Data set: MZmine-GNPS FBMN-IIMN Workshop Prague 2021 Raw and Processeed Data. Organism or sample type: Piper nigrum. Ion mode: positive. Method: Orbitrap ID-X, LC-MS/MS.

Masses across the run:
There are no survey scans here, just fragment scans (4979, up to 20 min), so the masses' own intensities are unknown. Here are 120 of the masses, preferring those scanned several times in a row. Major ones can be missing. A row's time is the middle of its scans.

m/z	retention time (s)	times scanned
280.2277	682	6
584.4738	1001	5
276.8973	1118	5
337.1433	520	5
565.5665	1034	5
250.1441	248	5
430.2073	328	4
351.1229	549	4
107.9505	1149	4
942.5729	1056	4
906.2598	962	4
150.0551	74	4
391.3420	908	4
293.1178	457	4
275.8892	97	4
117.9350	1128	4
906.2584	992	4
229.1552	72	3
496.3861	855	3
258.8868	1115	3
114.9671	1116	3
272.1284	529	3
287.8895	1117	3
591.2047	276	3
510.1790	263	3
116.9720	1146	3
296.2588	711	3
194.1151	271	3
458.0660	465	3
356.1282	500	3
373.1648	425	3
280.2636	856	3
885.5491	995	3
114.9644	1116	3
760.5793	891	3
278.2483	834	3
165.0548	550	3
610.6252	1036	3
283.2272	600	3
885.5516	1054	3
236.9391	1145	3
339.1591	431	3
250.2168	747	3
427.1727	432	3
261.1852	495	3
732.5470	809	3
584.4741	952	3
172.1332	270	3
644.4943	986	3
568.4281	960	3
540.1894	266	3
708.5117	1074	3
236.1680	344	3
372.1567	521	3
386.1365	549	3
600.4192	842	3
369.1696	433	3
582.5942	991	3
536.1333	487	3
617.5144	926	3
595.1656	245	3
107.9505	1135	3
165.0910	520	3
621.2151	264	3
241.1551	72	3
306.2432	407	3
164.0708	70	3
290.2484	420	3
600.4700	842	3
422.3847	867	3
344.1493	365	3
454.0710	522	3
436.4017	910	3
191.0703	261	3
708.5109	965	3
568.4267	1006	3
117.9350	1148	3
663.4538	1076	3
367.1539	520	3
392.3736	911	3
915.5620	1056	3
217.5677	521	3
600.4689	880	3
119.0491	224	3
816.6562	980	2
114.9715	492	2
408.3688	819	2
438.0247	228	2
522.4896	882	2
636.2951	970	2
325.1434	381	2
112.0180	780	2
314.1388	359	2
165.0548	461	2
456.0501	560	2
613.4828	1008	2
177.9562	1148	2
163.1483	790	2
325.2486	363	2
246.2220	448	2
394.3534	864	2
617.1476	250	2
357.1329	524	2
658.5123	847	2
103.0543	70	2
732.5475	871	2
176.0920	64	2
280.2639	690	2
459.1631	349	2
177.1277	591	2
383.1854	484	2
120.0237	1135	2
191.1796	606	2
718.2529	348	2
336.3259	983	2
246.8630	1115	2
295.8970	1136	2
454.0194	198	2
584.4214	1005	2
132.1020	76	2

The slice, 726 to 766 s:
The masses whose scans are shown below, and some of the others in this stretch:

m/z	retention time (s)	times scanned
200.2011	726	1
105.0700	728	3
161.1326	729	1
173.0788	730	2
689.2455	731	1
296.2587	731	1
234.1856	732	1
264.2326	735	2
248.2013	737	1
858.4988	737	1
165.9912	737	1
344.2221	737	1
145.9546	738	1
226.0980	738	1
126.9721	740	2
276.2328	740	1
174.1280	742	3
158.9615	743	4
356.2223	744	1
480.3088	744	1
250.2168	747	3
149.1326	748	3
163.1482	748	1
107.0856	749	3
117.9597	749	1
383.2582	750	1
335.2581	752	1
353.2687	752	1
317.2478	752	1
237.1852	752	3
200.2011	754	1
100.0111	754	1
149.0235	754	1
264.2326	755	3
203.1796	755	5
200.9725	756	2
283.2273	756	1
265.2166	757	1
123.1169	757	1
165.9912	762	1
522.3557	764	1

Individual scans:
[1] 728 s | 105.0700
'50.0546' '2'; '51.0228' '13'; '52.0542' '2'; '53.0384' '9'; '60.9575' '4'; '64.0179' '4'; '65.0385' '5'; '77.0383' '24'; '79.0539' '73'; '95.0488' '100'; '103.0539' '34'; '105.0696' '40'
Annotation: The ion is C8H9+.

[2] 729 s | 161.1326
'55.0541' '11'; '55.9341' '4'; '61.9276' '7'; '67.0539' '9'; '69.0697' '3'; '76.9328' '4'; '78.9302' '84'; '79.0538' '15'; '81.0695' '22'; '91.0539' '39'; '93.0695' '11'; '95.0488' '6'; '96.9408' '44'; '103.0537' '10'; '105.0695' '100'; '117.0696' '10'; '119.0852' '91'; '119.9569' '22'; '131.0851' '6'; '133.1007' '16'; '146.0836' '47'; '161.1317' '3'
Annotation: Best ion formula, uncertain: C12H17+. (p = 0.82).
Chance of each structure for C12H18O [M+H-H2O]+: 1-ethenyl-2-methyl-5-prop-1-en-2-ylcyclohex-2-en-1-ol, C=CC1(O)CC(C(=C)C)CC=C1C 0.13 | CC1(C)C2CC=C(C3(O)CC3)C1C2 0.12 | 3-(6,6-dimethyl-2-bicyclo[3.1.1]hept-2-enyl)prop-2-en-1-ol, CC1(C)C2CC=C(C=CCO)C1C2 0.03 | other 0.72
Peaks: 161.1317 C12H17+ (precursor) | 133.1007 C10H13+ | 131.0851 C10H11+ | 119.0852 C9H11+ | 117.0696 C9H9+ | 105.0695 C8H9+ | 103.0537 C8H7+ | 93.0695 C7H9+ | 91.0539 C7H7+ | 81.0695 C6H9+ | 79.0538 C6H7+ | 67.0539 C5H7+ | 55.0541 C4H7+

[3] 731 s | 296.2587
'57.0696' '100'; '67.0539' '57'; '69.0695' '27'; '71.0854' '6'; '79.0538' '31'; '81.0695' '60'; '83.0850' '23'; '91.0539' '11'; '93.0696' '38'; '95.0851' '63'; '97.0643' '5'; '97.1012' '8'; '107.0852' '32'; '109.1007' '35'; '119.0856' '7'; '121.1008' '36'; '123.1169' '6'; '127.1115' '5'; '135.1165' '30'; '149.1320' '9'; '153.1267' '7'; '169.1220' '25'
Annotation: The ion is C18H34NO2+. (p = 0.99).
Peaks: 169.1220 C10H17O2+ | 153.1267 C10H17O+ | 149.1320 C11H17+ | 135.1165 C10H15+ | 127.1115 C8H15O+ | 123.1169 C9H15+ | 121.1008 C9H13+ | 119.0856 C9H11+ | 109.1007 C8H13+ | 107.0852 C8H11+ | 97.1012 C7H13+ | 97.0643 C6H9O+ | 95.0851 C7H11+ | 93.0696 C7H9+ | 91.0539 C7H7+ | 83.0850 C6H11+ | 81.0695 C6H9+ | 79.0538 C6H7+ | 71.0854 C5H11+ | 69.0695 C5H9+ | 67.0539 C5H7+ | 57.0696 C4H9+

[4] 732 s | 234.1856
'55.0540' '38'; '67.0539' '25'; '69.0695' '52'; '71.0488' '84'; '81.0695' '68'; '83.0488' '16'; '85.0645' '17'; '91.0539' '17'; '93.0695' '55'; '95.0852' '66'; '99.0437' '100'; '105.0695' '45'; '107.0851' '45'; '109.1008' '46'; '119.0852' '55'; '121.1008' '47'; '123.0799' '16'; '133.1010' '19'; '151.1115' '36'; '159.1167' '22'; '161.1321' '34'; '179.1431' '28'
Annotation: Best ion formula, uncertain: C15H24NO+. (p = 0.78).
Peaks: 179.1431 C12H19O+ | 161.1321 C12H17+ | 159.1167 C12H15+ | 151.1115 C10H15O+ | 133.1010 C10H13+ | 123.0799 C8H11O+ | 121.1008 C9H13+ | 119.0852 C9H11+ | 109.1008 C8H13+ | 107.0851 C8H11+ | 105.0695 C8H9+ | 95.0852 C7H11+ | 93.0695 C7H9+ | 91.0539 C7H7+ | 85.0645 C5H9O+ | 83.0488 C5H7O+ | 81.0695 C6H9+ | 71.0488 C4H7O+ | 69.0695 C5H9+ | 67.0539 C5H7+ | 55.0540 C4H7+

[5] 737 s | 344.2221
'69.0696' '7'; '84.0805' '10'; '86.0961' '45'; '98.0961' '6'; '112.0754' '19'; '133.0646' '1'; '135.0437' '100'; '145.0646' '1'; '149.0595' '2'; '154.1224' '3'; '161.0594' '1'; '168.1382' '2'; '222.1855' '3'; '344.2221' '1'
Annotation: C21H29NO3, seen as [M+H]+. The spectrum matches Piperolein B, O=C(CCCCCCC=Cc1ccc2c(c1)OCO2)N1CCCCC1 (MSI level 2).
Peaks: 344.2221 C21H30NO3+ (precursor) | 222.1855 C14H24NO+ | 168.1382 C10H18NO+ | 154.1224 C9H16NO+ | 149.0595 C9H9O2+ | 135.0437 C8H7O2+ | 112.0754 C6H10NO+ | 98.0961 C6H12N+ | 86.0961 C5H12N+ | 84.0805 C5H10N+ tetrahydropyridinium (piperidine type) | 69.0696 C5H9+

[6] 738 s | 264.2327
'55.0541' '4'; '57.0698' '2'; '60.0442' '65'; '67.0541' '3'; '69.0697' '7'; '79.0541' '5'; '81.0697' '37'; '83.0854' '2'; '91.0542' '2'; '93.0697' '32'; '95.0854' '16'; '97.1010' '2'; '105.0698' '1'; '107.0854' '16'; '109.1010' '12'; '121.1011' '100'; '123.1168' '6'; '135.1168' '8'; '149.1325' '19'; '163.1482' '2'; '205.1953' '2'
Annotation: The ion is C17H30NO+. (p = 1.00). Class: Prenol lipids.
Chance of each structure for C17H29NO [M+H]+: CC(=O)NC1(C)CCC(C(C)=CC=CC(C)C)CC1 0.16 | CC(=O)NC(C)(CCC=C(C)C)C1CC=C(C)CC1 (in silico) 0.06 | CC(=O)NC12CCCC(C)(CCC3C1CC3(C)C)C2 0.04 | other 0.74
Peaks: 149.1325 C11H17+ | 135.1168 C10H15+ | 123.1168 C9H15+ | 121.1011 C9H13+ | 109.1010 C8H13+ | 107.0854 C8H11+ | 95.0854 C7H11+ | 93.0697 C7H9+ | 81.0697 C6H9+ | 79.0541 C6H7+ | 69.0697 C5H9+ | 60.0442 C2H6NO+

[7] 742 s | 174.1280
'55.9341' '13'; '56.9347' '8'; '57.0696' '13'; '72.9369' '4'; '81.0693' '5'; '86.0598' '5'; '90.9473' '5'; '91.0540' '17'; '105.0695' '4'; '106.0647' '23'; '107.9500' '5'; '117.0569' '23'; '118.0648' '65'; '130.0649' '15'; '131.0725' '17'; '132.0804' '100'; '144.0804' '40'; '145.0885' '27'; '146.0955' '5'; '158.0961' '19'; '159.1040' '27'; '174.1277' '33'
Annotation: Ion C12H16N+, likely [M+H]+ of C12H15N; structure open. (p = 0.79).
Chance of each structure for C12H15N [M+H]+: 2,2,4-Trimethyl-1,2-dihydroquinoline, CC1=CC(C)(C)Nc2ccccc21 0.45 | 2,2,3-trimethyl-1H-quinoline, CC1=Cc2ccccc2NC1(C)C 0.06 | other 0.49
Peaks: 174.1277 C12H16N+ (precursor) | 159.1040 C11H13N+• | 158.0961 C11H12N+ | 146.0955 C10H12N+ | 145.0885 C10H11N+• | 144.0804 C10H10N+ | 132.0804 C9H10N+ | 131.0725 C9H9N+• | 130.0649 C9H8N+ | 118.0648 C8H8N+ | 117.0569 C8H7N+• | 106.0647 C7H8N+ | 105.0695 C8H9+ | 91.0540 C7H7+ | 81.0693 C6H9+ | 57.0696 C4H9+

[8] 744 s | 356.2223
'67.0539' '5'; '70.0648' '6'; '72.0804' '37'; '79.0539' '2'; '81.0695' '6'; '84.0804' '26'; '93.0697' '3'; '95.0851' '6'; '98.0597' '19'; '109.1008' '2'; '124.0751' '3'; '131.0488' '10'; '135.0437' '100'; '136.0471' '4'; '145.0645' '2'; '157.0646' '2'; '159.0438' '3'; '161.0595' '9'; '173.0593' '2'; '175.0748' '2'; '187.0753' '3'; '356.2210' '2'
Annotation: The ion is C22H30NO3+. (p = 1.00).
Peaks: 356.2210 C22H30NO3+ (precursor) | 161.0595 C10H9O2+ | 135.0437 C8H7O2+ | 131.0488 C9H7O+ | 98.0597 C5H8NO+ | 95.0851 C7H11+ | 84.0804 C5H10N+ | 81.0695 C6H9+ | 72.0804 C4H10N+ | 70.0648 C4H8N+ | 67.0539 C5H7+

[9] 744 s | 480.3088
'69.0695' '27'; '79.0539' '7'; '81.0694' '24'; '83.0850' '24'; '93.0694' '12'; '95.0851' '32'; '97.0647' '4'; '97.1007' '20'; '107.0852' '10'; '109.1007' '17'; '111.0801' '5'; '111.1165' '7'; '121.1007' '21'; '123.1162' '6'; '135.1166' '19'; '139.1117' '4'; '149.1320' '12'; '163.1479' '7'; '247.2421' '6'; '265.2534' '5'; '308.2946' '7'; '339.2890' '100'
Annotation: Level 3: LPE 18:1 | C23H46NO7P | [M+H]+.
Peaks: 339.2890 C21H39O3+ | 308.2946 C20H38NO+ | 247.2421 C18H31+ | 163.1479 C12H19+ | 149.1320 C11H17+ | 135.1166 C10H15+ | 123.1162 C9H15+ | 121.1007 C9H13+ | 111.1165 C8H15+ | 111.0801 C7H11O+ | 109.1007 C8H13+ | 107.0852 C8H11+ | 97.1007 C7H13+ | 97.0647 C6H9O+ | 95.0851 C7H11+ | 93.0694 C7H9+ | 83.0850 C6H11+ | 81.0694 C6H9+ | 79.0539 C6H7+ | 69.0695 C5H9+

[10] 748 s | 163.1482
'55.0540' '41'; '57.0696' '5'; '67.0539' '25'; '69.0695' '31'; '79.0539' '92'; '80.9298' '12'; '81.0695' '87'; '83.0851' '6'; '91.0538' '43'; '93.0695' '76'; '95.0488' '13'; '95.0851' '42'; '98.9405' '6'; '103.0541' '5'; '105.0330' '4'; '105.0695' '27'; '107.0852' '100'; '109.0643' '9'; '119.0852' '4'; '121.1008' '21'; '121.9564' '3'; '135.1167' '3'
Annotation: The ion is C12H19+. (p = 0.99).
Peaks: 121.1008 C9H13+ | 119.0852 C9H11+ | 107.0852 C8H11+ | 105.0695 C8H9+ | 95.0851 C7H11+ | 93.0695 C7H9+ | 91.0538 C7H7+ | 83.0851 C6H11+ | 81.0695 C6H9+ | 79.0539 C6H7+ | 69.0695 C5H9+ | 67.0539 C5H7+ | 57.0696 C4H9+ | 55.0540 C4H7+

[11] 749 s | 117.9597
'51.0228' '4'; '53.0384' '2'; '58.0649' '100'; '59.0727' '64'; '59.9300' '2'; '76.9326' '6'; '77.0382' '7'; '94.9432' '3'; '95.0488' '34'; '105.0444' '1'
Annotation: No confident match or formula.

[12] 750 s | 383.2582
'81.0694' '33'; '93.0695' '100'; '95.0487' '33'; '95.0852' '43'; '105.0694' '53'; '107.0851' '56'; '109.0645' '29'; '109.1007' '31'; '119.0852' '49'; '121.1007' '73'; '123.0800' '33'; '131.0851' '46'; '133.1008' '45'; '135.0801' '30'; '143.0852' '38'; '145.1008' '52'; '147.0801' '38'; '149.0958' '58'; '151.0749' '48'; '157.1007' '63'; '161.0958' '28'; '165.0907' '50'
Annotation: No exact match. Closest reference: 5-[2-(furan-3-yl)ethyl]-8-hydroxy-5,6,8a-trimethyl-3,4,4a,6,7,8-hexahydronaphthalene-1-carboxylic acid, CC1CC(O)C2(C)C(C(=O)O)=CCCC2C1(C)CCc1ccoc1 ([M+H-H2O]+ 315.1955), shifted by +68.0626 (+C5H8). That gives C25H35O3+. The link is tentative.
Peaks: 161.0958 C11H13O+ | 157.1007 C12H13+ | 149.0958 C10H13O+ | 147.0801 C10H11O+ | 145.1008 C11H13+ | 143.0852 C11H11+ | 135.0801 C9H11O+ | 133.1008 C10H13+ | 131.0851 C10H11+ | 123.0800 C8H11O+ | 121.1007 C9H13+ | 119.0852 C9H11+ | 109.1007 C8H13+ | 109.0645 C7H9O+ | 107.0851 C8H11+ | 105.0694 C8H9+ | 95.0852 C7H11+ | 95.0487 C6H7O+ | 93.0695 C7H9+ | 81.0694 C6H9+

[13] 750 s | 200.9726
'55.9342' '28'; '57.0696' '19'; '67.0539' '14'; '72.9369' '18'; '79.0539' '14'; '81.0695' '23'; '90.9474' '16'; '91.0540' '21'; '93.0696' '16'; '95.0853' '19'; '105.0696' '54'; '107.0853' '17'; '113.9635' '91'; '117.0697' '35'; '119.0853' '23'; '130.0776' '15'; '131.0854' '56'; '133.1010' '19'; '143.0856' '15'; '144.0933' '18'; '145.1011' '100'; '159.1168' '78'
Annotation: Likely iron adduct ion: FeC5H7NO4+. This scan alone may not settle the call. (p = 0.94)

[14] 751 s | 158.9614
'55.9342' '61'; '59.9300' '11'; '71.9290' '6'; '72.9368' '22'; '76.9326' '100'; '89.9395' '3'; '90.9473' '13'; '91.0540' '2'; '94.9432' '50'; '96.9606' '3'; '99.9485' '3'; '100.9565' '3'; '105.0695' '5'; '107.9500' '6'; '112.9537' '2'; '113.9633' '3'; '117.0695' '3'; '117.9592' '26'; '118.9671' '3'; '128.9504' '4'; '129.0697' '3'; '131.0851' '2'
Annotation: Reads as salt cluster ion. (p = 0.80)

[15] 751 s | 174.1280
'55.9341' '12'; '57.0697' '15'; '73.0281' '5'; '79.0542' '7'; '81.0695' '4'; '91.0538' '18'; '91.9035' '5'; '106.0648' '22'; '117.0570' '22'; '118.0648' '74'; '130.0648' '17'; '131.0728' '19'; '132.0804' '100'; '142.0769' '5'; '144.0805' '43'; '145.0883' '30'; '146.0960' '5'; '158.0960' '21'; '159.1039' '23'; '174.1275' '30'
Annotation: Ion C12H16N+, likely [M+H]+ of C12H15N; structure open. (p = 0.78).
Chance of each structure for C12H15N [M+H]+: 2,2,4-Trimethyl-1,2-dihydroquinoline, CC1=CC(C)(C)Nc2ccccc21 0.44 | 2,2,3-trimethyl-1H-quinoline, CC1=Cc2ccccc2NC1(C)C 0.06 | other 0.50
Peaks: 174.1275 C12H16N+ (precursor) | 159.1039 C11H13N+• | 158.0960 C11H12N+ | 146.0960 C10H12N+ | 145.0883 C10H11N+• | 144.0805 C10H10N+ | 132.0804 C9H10N+ | 131.0728 C9H9N+• | 130.0648 C9H8N+ | 118.0648 C8H8N+ | 117.0570 C8H7N+• | 106.0648 C7H8N+ | 91.0538 C7H7+ | 81.0695 C6H9+ | 79.0542 C6H7+ | 57.0697 C4H9+

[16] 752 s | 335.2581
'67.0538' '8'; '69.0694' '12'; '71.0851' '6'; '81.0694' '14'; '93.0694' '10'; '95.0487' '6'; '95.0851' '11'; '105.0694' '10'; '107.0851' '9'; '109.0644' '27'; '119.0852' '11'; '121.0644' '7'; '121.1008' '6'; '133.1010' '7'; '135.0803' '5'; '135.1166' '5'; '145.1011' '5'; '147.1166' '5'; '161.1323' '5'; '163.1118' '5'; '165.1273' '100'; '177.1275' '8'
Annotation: Ion C21H35O3+, likely [M+H]+ of C21H34O3; structure open. (p = 0.80).
Peaks: 177.1275 C12H17O+ | 165.1273 C11H17O+ | 163.1118 C11H15O+ | 161.1323 C12H17+ | 147.1166 C11H15+ | 145.1011 C11H13+ | 135.1166 C10H15+ | 135.0803 C9H11O+ | 133.1010 C10H13+ | 121.1008 C9H13+ | 121.0644 C8H9O+ | 119.0852 C9H11+ | 109.0644 C7H9O+ | 107.0851 C8H11+ | 105.0694 C8H9+ | 95.0851 C7H11+ | 95.0487 C6H7O+ | 93.0694 C7H9+ | 81.0694 C6H9+ | 71.0851 C5H11+ | 69.0694 C5H9+ | 67.0538 C5H7+

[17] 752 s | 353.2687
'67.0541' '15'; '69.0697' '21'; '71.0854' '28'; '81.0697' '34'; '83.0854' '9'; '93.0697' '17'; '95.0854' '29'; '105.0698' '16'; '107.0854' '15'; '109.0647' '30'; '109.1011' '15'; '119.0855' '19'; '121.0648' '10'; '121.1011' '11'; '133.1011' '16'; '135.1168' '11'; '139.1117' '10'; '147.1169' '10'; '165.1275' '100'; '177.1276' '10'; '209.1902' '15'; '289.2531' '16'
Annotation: Ion C21H37O4+, likely [M+H]+ of C21H36O4; structure open. (p = 0.95).
Peaks: 209.1902 C14H25O+ | 177.1276 C12H17O+ | 165.1275 C11H17O+ | 147.1169 C11H15+ | 139.1117 C9H15O+ | 135.1168 C10H15+ | 133.1011 C10H13+ | 121.1011 C9H13+ | 121.0648 C8H9O+ | 119.0855 C9H11+ | 109.1011 C8H13+ | 109.0647 C7H9O+ | 107.0854 C8H11+ | 105.0698 C8H9+ | 95.0854 C7H11+ | 93.0697 C7H9+ | 83.0854 C6H11+ | 81.0697 C6H9+ | 71.0854 C5H11+ | 69.0697 C5H9+ | 67.0541 C5H7+

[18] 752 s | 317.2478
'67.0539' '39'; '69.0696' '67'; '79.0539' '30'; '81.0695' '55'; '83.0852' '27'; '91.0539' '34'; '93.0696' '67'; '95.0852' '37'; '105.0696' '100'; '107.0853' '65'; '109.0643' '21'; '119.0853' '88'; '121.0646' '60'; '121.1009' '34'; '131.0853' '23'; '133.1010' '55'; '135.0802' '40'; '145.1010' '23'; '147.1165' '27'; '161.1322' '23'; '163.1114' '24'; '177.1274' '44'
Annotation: Comes out with scan 16, and the two masses fit one molecule, C21H34O3, as [M+H]+ there and [M+H-H2O]+ here. The ion is then C21H33O2+.
Peaks: 177.1274 C12H17O+ | 163.1114 C11H15O+ | 161.1322 C12H17+ | 147.1165 C11H15+ | 145.1010 C11H13+ | 135.0802 C9H11O+ | 133.1010 C10H13+ | 131.0853 C10H11+ | 121.1009 C9H13+ | 121.0646 C8H9O+ | 119.0853 C9H11+ | 109.0643 C7H9O+ | 107.0853 C8H11+ | 105.0696 C8H9+ | 95.0852 C7H11+ | 93.0696 C7H9+ | 91.0539 C7H7+ | 83.0852 C6H11+ | 81.0695 C6H9+ | 79.0539 C6H7+ | 69.0696 C5H9+ | 67.0539 C5H7+

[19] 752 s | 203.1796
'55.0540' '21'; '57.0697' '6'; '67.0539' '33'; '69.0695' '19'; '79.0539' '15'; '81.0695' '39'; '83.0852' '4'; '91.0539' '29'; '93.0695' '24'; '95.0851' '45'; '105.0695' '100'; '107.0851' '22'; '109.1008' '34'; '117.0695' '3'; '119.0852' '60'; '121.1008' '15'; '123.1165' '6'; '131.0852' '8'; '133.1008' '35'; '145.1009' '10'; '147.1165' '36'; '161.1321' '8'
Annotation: The ion is C15H23+. (p = 1.00).
Peaks: 161.1321 C12H17+ | 147.1165 C11H15+ | 145.1009 C11H13+ | 133.1008 C10H13+ | 131.0852 C10H11+ | 123.1165 C9H15+ | 121.1008 C9H13+ | 119.0852 C9H11+ | 109.1008 C8H13+ | 107.0851 C8H11+ | 105.0695 C8H9+ | 95.0851 C7H11+ | 93.0695 C7H9+ | 91.0539 C7H7+ | 83.0852 C6H11+ | 81.0695 C6H9+ | 79.0539 C6H7+ | 69.0695 C5H9+ | 67.0539 C5H7+ | 57.0697 C4H9+ | 55.0540 C4H7+

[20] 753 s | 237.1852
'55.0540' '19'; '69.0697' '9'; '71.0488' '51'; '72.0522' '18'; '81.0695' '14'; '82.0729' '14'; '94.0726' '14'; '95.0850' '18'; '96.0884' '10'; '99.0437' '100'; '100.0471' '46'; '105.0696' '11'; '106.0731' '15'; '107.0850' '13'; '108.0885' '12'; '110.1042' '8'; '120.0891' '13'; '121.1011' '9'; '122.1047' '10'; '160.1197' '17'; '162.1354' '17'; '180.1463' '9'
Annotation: The ion is C15H25O2+. (p = 1.00).
Chance of each structure for C15H24O2 [M+H]+: Epilubimin, C=C(C)C1CCC2(C1)C(C)CC(O)CC2C=O 0.25 | 7,11-dimethyltrideca-6,10-diene-2,5-dione, CCC(C)=CCCC(C)=CC(=O)CCC(C)=O 0.08 | CC=CCC1C(CC(=O)CCC(C)=O)C1(C)C 0.07 | other 0.60
Peaks: 121.1011 C9H13+ | 107.0850 C8H11+ | 105.0696 C8H9+ | 99.0437 C5H7O2+ | 95.0850 C7H11+ | 81.0695 C6H9+ | 71.0488 C4H7O+ | 69.0697 C5H9+ | 55.0540 C4H7+

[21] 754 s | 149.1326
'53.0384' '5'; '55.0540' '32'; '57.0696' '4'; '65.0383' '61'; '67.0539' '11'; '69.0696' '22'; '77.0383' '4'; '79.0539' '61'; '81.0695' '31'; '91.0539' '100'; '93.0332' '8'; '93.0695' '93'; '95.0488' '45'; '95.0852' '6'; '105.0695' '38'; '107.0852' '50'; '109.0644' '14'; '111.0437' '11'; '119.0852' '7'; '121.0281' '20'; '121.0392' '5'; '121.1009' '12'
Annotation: The ion is C11H17+. (p = 1.00).
Peaks: 121.1009 C9H13+ | 119.0852 C9H11+ | 107.0852 C8H11+ | 105.0695 C8H9+ | 95.0852 C7H11+ | 93.0695 C7H9+ | 91.0539 C7H7+ | 81.0695 C6H9+ | 79.0539 C6H7+ | 69.0696 C5H9+ | 67.0539 C5H7+ | 65.0383 C5H5+ | 55.0540 C4H7+ | 53.0384 C4H5+

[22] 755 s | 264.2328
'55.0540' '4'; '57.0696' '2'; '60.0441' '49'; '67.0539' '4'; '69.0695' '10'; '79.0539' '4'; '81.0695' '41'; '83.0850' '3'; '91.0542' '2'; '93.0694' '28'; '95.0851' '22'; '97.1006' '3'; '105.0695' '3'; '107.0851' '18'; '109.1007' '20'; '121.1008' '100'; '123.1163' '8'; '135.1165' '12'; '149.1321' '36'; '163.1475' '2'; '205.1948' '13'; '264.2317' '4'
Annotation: The ion is C17H30NO+. (p = 1.00). Class: Prenol lipids.
Chance of each structure for C17H29NO [M+H]+: CC(=O)NC1(C)CCC(C(C)=CC=CC(C)C)CC1 0.16 | CC(=O)NC(C)(CCC=C(C)C)C1CC=C(C)CC1 (in silico) 0.06 | CC(=O)NC12CCCC(C)(CCC3C1CC3(C)C)C2 0.04 | other 0.74
Peaks: 264.2317 C17H30NO+ (precursor) | 205.1948 C15H25+ | 149.1321 C11H17+ | 135.1165 C10H15+ | 123.1163 C9H15+ | 121.1008 C9H13+ | 109.1007 C8H13+ | 107.0851 C8H11+ | 95.0851 C7H11+ | 93.0694 C7H9+ | 81.0695 C6H9+ | 79.0539 C6H7+ | 69.0695 C5H9+ | 60.0441 C2H6NO+

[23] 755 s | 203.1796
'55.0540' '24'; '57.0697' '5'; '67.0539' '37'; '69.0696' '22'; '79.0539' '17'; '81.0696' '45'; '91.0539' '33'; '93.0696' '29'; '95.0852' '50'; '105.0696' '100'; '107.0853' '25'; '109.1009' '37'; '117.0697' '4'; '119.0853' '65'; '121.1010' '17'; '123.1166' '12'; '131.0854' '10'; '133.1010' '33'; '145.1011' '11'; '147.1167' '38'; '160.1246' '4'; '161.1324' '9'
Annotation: The ion is C15H23+. (p = 1.00).
Peaks: 161.1324 C12H17+ | 147.1167 C11H15+ | 145.1011 C11H13+ | 133.1010 C10H13+ | 131.0854 C10H11+ | 123.1166 C9H15+ | 121.1010 C9H13+ | 119.0853 C9H11+ | 117.0697 C9H9+ | 109.1009 C8H13+ | 107.0853 C8H11+ | 105.0696 C8H9+ | 95.0852 C7H11+ | 93.0696 C7H9+ | 91.0539 C7H7+ | 81.0696 C6H9+ | 79.0539 C6H7+ | 69.0696 C5H9+ | 67.0539 C5H7+ | 57.0697 C4H9+ | 55.0540 C4H7+

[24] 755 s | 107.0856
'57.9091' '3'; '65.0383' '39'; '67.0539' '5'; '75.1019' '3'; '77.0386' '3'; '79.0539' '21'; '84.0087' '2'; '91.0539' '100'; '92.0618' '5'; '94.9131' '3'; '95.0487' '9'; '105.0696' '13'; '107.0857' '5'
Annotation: The ion is C8H11+. (p = 1.00).
Peaks: 107.0857 C8H11+ (precursor) | 91.0539 C7H7+ | 79.0539 C6H7+ | 67.0539 C5H7+ | 65.0383 C5H5+

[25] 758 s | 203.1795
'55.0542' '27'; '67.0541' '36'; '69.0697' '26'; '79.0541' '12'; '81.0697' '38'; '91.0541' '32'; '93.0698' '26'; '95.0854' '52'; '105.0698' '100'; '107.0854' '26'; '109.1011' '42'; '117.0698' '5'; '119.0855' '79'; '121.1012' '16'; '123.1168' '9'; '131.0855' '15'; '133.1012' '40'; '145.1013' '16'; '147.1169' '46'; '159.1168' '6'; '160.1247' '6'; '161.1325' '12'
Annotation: The ion is C15H23+. (p = 1.00).
Peaks: 161.1325 C12H17+ | 159.1168 C12H15+ | 147.1169 C11H15+ | 145.1013 C11H13+ | 133.1012 C10H13+ | 131.0855 C10H11+ | 123.1168 C9H15+ | 121.1012 C9H13+ | 119.0855 C9H11+ | 117.0698 C9H9+ | 109.1011 C8H13+ | 107.0854 C8H11+ | 105.0698 C8H9+ | 95.0854 C7H11+ | 93.0698 C7H9+ | 91.0541 C7H7+ | 81.0697 C6H9+ | 79.0541 C6H7+ | 69.0697 C5H9+ | 67.0541 C5H7+ | 55.0542 C4H7+

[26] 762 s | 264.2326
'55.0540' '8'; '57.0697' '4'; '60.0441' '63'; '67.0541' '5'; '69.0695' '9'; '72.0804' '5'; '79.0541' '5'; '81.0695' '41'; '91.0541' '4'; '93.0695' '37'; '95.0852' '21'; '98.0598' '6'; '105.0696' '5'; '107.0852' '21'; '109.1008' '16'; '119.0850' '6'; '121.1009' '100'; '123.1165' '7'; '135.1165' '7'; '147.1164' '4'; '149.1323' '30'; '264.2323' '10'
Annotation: The ion is C17H30NO+. (p = 1.00).
Peaks: 264.2323 C17H30NO+ (precursor) | 149.1323 C11H17+ | 147.1164 C11H15+ | 135.1165 C10H15+ | 123.1165 C9H15+ | 121.1009 C9H13+ | 119.0850 C9H11+ | 109.1008 C8H13+ | 107.0852 C8H11+ | 105.0696 C8H9+ | 98.0598 C5H8NO+ | 95.0852 C7H11+ | 93.0695 C7H9+ | 81.0695 C6H9+ | 79.0541 C6H7+ | 72.0804 C4H10N+ | 69.0695 C5H9+ | 67.0541 C5H7+ | 60.0441 C2H6NO+ | 55.0540 C4H7+

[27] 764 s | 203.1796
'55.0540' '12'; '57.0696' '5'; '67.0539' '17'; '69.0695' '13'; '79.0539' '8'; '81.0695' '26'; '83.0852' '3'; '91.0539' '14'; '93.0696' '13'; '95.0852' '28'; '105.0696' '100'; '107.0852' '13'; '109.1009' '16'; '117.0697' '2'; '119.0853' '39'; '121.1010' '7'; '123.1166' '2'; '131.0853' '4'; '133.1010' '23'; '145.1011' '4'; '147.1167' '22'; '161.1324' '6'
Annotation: The ion is C15H23+. (p = 1.00).
Peaks: 161.1324 C12H17+ | 147.1167 C11H15+ | 145.1011 C11H13+ | 133.1010 C10H13+ | 121.1010 C9H13+ | 119.0853 C9H11+ | 109.1009 C8H13+ | 107.0852 C8H11+ | 105.0696 C8H9+ | 95.0852 C7H11+ | 93.0696 C7H9+ | 91.0539 C7H7+ | 81.0695 C6H9+ | 79.0539 C6H7+ | 69.0695 C5H9+ | 67.0539 C5H7+ | 57.0696 C4H9+ | 55.0540 C4H7+

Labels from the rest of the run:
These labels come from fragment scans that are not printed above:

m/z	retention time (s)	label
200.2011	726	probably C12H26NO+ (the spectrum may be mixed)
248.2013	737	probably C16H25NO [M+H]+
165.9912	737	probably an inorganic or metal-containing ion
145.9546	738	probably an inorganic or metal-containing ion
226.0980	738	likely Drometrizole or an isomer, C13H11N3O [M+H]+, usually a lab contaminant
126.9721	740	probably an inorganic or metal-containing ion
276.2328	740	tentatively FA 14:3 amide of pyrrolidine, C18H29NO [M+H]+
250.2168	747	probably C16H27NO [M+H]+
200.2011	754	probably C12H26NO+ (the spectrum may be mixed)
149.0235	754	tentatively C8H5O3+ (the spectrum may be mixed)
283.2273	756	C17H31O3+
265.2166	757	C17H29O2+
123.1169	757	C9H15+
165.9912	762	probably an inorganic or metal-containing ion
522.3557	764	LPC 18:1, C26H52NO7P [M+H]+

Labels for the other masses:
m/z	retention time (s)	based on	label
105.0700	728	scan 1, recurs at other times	probably C8H9+ (perhaps background, or a peak's tail)
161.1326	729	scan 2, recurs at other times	tentatively C12H17+ (perhaps background, or a peak's tail)
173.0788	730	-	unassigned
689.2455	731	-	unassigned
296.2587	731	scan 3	C18H34NO2+
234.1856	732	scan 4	tentatively C15H24NO+
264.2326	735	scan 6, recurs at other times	C17H30NO+ (perhaps background, or a peak's tail)
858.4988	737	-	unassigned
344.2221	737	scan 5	putatively Piperolein B, C21H29NO3 [M+H]+
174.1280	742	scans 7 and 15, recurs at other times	probably C12H15N [M+H]+ (perhaps background, or a peak's tail)
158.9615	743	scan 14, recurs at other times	probably a salt cluster ion (perhaps background, or a peak's tail)
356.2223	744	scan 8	C22H30NO3+
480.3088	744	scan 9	LPE 18:1, C23H46NO7P [M+H]+
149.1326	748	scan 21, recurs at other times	C11H17+ (perhaps background, or a peak's tail)
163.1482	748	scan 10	C12H19+
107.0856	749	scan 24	C8H11+
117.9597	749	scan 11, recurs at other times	unassigned (perhaps background, or a peak's tail)
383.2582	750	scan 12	C25H35O3+
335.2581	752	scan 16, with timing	probably [M+H-H2O]+ of the molecule that gives 353.2687 (C21H36O4)
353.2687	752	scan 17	probably C21H36O4 [M+H]+
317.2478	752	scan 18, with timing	probably [M+H-2H2O]+ of the molecule that gives 353.2687 (C21H36O4)
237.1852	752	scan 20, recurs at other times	C15H25O2+ (perhaps background, or a peak's tail)
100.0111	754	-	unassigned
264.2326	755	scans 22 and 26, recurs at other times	C17H30NO+ (perhaps background, or a peak's tail)
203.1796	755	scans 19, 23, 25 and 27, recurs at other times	C15H23+ (perhaps background, or a peak's tail)
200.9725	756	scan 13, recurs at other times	probably an iron adduct ion (perhaps background, or a peak's tail)

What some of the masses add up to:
- At 752 s, 3 masses probably come from one molecule, C21H36O4: 353.2687 [M+H]+, 335.2581 [M+H-H2O]+ and 317.2478 [M+H-2H2O]+.